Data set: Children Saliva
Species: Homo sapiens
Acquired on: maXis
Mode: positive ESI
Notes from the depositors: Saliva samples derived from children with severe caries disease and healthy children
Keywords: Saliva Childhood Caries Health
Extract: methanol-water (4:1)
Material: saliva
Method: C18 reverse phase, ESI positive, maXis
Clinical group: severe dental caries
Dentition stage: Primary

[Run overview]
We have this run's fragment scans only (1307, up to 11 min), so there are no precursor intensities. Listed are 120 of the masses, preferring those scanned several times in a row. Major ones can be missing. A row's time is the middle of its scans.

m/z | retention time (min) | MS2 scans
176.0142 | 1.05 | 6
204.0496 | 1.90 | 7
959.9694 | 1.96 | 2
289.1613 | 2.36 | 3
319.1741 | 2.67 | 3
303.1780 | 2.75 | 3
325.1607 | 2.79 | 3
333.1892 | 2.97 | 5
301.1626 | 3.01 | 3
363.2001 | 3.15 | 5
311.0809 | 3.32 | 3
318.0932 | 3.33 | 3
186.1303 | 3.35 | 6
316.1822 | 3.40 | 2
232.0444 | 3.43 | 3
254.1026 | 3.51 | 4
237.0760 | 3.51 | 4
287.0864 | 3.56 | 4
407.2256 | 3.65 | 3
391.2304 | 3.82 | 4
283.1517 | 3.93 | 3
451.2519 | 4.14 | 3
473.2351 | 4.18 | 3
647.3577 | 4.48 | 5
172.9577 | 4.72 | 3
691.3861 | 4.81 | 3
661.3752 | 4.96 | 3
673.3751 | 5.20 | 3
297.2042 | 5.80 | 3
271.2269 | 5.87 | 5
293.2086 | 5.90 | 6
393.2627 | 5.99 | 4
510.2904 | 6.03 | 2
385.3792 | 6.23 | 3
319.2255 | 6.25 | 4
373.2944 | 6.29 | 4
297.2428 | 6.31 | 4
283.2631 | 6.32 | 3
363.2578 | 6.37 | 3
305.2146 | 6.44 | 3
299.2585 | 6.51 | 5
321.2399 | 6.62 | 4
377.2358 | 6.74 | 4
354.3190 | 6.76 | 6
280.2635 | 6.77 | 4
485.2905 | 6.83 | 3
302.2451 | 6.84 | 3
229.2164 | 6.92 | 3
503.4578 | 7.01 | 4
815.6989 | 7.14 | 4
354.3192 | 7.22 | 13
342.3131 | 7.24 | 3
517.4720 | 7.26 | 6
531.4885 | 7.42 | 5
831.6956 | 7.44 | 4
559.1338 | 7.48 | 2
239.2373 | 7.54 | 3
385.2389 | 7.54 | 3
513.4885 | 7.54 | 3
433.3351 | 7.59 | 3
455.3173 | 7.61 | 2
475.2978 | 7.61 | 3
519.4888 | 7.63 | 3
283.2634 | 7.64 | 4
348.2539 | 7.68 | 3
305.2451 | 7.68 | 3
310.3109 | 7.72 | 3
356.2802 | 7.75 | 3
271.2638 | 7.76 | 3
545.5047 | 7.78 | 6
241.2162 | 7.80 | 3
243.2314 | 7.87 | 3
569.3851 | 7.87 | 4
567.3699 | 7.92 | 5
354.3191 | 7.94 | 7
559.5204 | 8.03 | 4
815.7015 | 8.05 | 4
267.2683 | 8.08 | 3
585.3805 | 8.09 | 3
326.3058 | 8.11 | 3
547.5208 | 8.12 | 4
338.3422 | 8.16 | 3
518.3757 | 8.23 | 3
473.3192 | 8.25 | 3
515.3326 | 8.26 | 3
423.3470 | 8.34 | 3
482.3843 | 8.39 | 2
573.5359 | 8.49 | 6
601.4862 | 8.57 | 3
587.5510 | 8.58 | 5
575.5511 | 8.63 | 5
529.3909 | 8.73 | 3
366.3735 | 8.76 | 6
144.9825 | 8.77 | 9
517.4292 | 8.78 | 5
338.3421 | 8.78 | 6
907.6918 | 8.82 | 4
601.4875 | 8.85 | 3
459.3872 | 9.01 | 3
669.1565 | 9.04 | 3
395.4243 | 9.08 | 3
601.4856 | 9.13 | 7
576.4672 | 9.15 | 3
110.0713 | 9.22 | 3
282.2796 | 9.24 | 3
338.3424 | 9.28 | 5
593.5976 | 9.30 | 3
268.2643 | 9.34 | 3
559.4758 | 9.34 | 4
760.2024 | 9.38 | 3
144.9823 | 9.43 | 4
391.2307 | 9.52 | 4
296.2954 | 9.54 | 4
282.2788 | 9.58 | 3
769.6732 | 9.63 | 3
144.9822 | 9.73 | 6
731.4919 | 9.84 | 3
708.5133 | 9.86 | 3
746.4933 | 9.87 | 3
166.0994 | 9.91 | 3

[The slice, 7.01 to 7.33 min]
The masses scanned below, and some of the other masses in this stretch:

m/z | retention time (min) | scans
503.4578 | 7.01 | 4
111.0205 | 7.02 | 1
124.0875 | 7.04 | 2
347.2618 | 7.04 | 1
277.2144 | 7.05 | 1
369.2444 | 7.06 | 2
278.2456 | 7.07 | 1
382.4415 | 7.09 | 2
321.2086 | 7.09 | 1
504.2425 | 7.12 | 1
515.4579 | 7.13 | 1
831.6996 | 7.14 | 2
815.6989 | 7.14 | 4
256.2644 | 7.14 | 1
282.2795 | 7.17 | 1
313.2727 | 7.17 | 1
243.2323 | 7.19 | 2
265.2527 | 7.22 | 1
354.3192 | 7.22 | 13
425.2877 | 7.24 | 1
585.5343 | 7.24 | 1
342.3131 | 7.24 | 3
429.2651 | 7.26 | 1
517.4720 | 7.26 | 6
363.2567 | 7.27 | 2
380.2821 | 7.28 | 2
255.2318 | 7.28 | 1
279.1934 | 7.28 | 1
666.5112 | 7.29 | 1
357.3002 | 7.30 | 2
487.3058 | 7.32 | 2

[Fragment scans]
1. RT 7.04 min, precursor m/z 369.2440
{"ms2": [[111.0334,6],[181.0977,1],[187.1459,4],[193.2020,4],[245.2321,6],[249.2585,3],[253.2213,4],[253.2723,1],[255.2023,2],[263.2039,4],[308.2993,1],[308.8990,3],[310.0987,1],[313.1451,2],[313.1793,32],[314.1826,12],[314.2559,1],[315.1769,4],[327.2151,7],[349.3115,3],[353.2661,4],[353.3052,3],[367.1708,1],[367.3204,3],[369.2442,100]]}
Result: Ion formula probably C19H38NaO3S+. This ion alone may not settle the call.

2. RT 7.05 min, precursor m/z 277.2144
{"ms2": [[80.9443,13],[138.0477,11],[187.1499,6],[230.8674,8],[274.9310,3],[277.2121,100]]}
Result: Ion formula C16H30NaO2+; adduct and structure open. This ion alone may not settle the call.

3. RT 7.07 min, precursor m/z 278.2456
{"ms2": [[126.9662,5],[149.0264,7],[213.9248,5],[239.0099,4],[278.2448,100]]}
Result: Ion formula probably C16H33NNaO+. This ion alone may not settle the call.

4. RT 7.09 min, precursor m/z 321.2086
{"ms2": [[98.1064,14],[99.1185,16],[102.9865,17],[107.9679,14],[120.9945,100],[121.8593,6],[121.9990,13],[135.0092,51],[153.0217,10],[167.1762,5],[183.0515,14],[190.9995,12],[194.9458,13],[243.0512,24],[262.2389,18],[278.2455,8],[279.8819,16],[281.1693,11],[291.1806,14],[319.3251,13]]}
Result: Ion formula C16H33O4S+; adduct and structure open. This scan alone may not settle the call. Much of the strong signal is not assigned to this ion.

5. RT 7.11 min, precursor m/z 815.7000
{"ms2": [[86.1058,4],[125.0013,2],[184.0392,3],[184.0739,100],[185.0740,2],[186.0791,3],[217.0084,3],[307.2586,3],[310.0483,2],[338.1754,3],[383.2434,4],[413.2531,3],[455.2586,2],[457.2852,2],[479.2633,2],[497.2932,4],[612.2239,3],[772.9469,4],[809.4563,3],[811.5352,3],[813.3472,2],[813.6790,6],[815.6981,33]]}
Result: [M+H]+ of SM 42:1;O2, C47H95N2O6P (rule-based lipid annotation).
Peaks:
  184.0739 C5H15NO4P+
  815.6981 precursor

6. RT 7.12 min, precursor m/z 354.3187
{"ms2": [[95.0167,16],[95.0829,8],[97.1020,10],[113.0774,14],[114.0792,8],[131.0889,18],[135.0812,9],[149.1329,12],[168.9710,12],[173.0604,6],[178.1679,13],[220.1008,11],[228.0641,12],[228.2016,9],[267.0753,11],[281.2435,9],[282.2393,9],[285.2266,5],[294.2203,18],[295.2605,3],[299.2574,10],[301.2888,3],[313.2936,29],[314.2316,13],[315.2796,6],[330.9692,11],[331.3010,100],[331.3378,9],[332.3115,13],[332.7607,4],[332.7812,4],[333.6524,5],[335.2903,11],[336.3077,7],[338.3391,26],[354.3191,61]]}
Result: Small ions: 149.1329 C11H17+, 135.0812 C9H11O+, 97.1020 C7H13+.

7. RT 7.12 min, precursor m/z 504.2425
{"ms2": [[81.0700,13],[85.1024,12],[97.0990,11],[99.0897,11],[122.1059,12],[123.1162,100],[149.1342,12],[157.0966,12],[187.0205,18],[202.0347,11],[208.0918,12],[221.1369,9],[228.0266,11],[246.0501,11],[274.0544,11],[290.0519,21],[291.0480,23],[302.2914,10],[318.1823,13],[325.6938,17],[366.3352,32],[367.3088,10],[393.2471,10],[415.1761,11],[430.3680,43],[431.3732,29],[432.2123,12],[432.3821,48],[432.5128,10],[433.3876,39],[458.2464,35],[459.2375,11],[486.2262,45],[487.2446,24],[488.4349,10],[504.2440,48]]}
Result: Small ions: 123.1162 C9H15+, 81.0700 C6H9+.

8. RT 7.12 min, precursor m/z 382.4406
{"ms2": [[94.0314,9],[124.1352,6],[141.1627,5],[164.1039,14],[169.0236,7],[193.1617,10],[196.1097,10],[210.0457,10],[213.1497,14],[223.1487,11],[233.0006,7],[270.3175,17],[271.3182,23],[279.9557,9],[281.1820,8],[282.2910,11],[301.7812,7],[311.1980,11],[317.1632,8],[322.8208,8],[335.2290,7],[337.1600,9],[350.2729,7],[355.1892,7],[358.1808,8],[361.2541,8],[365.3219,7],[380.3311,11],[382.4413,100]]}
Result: Ion formula probably C26H56N+.

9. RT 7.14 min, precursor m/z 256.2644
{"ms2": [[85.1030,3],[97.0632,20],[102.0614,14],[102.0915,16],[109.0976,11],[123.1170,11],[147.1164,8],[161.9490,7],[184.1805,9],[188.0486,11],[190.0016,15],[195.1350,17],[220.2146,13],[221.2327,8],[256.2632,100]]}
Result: C16H34NO+; most likely C16H33NO as [M+H]+. No structure assigned.

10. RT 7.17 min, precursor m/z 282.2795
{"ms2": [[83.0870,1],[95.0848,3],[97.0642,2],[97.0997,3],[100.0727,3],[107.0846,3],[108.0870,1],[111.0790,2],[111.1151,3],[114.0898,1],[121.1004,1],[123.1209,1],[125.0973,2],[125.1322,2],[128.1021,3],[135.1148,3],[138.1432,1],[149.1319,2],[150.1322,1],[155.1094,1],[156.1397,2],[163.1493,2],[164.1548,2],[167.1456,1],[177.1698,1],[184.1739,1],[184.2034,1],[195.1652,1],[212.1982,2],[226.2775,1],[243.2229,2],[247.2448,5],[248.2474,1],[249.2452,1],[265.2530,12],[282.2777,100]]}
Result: Ion formula C18H36NO+; adduct and structure open.

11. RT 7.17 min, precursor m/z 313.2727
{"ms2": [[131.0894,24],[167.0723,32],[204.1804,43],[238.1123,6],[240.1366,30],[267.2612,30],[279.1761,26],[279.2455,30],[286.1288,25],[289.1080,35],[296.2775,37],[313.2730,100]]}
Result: Ion formula probably C19H37O3+. This scan alone may not settle the call. Much of the strong signal is not assigned to this ion.

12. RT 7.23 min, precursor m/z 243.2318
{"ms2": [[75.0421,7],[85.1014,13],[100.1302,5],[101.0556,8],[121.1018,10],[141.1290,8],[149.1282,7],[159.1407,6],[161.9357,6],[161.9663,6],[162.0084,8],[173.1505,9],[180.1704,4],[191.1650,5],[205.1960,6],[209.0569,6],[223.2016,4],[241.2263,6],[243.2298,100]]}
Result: C15H31O2+; most likely C15H30O2 as [M+H]+. No structure assigned.

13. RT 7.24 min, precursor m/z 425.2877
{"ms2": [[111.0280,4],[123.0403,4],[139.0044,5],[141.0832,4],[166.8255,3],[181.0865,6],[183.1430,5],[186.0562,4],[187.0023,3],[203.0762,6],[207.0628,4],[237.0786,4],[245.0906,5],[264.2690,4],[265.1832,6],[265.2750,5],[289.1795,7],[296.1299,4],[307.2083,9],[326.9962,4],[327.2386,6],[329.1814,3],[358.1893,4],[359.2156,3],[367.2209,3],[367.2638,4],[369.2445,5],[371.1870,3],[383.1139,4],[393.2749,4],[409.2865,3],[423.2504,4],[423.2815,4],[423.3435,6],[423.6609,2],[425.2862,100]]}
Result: Ion formula probably C22H42NaO6+. This ion alone may not settle the call.

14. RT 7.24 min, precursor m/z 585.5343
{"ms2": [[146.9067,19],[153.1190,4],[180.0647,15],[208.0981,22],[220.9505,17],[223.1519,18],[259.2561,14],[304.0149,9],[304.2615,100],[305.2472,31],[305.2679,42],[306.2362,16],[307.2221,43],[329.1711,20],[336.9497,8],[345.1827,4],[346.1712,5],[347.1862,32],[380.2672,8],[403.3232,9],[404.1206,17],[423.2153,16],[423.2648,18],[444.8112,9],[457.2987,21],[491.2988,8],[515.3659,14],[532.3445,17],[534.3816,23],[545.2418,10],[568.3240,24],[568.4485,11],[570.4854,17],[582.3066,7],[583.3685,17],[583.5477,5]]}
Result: Ion formula C36H70N2NaO2+; adduct and structure open. This ion alone may not settle the call. Much of the strong signal is not assigned to this ion.

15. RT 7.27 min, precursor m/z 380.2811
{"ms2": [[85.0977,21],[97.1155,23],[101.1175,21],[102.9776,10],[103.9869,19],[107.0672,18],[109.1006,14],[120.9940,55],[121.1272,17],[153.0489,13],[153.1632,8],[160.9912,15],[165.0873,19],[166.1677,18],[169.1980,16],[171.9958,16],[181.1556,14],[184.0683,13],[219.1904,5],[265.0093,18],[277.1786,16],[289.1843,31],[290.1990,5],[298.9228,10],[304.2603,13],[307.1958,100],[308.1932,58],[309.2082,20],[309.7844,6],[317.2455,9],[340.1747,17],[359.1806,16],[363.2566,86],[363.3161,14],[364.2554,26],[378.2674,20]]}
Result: Small ions: 153.1632 C11H21+, 109.1006 C8H13+.

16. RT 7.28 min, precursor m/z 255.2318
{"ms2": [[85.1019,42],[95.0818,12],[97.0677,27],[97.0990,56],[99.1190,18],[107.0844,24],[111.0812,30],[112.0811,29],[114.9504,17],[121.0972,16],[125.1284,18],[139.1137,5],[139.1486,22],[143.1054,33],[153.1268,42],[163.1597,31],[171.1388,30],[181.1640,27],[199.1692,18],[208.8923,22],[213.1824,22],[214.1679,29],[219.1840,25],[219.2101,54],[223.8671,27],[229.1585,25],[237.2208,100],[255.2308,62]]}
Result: C16H31O2+; most likely C16H30O2 as [M+H]+. No structure assigned.

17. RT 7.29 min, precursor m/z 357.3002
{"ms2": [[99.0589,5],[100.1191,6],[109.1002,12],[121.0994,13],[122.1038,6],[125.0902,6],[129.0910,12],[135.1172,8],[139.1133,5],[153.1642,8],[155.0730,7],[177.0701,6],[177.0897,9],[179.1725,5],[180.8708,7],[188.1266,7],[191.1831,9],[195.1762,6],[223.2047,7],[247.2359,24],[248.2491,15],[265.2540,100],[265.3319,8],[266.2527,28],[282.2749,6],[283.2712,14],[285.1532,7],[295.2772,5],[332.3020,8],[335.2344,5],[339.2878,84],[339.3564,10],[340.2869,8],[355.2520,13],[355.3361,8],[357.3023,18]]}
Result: C21H41O4+; most likely C21H40O4 as [M+H]+. No structure assigned.
Peaks:
  109.1002 C8H13+
  129.0910 C7H13O2+
  135.1172 C10H15+
  153.1642 C11H21+
  223.2047 C15H27O+
  265.2540 C18H33O+ loss of C3H8O3
  339.2878 C21H39O3+ loss of H2O
  357.3023 precursor

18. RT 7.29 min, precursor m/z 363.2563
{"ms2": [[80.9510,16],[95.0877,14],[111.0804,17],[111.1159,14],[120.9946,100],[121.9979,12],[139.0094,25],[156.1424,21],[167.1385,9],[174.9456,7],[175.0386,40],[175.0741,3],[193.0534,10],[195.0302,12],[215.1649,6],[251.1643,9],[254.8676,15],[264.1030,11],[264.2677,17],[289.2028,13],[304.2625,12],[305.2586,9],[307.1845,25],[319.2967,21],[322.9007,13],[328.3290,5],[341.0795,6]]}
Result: Ion formula probably C19H39O4S+. This scan alone may not settle the call.

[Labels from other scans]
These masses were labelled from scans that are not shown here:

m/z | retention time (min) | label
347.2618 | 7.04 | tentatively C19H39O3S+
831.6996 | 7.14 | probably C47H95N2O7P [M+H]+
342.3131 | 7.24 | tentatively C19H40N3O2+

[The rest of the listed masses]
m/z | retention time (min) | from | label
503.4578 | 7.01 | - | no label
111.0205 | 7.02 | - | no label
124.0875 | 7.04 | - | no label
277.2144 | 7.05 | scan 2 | probably C16H30NaO2+
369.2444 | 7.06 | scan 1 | tentatively C19H38NaO3S+
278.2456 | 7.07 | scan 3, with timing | probably [M+Na]+ of the molecule that gives 256.2644 (C16H33NO)
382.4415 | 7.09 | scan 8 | tentatively C26H56N+
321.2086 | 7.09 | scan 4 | probably C16H33O4S+ (the spectrum may be mixed)
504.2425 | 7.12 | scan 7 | no label
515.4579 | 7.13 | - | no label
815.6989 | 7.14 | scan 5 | SM 42:1;O2, C47H95N2O6P [M+H]+
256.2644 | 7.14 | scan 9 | probably C16H33NO [M+H]+
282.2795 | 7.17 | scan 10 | probably C18H36NO+
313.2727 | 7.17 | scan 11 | tentatively C19H37O3+ (the spectrum may be mixed)
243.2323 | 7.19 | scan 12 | probably C15H30O2 [M+H]+
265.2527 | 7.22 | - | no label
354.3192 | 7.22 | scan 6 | no label
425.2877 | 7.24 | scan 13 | tentatively C22H42NaO6+
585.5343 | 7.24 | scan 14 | probably C36H70N2NaO2+ (the spectrum may be mixed)
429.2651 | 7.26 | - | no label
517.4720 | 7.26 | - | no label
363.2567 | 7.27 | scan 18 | tentatively C19H39O4S+
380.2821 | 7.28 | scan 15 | no label
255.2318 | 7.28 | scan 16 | probably C16H30O2 [M+H]+
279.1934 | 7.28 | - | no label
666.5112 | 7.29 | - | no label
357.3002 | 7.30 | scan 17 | probably C21H40O4 [M+H]+
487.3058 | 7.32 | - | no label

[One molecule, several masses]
- At 7.14 min, 2 masses probably come from one molecule, C16H33NO: 256.2644 [M+H]+ and 278.2456 [M+Na]+.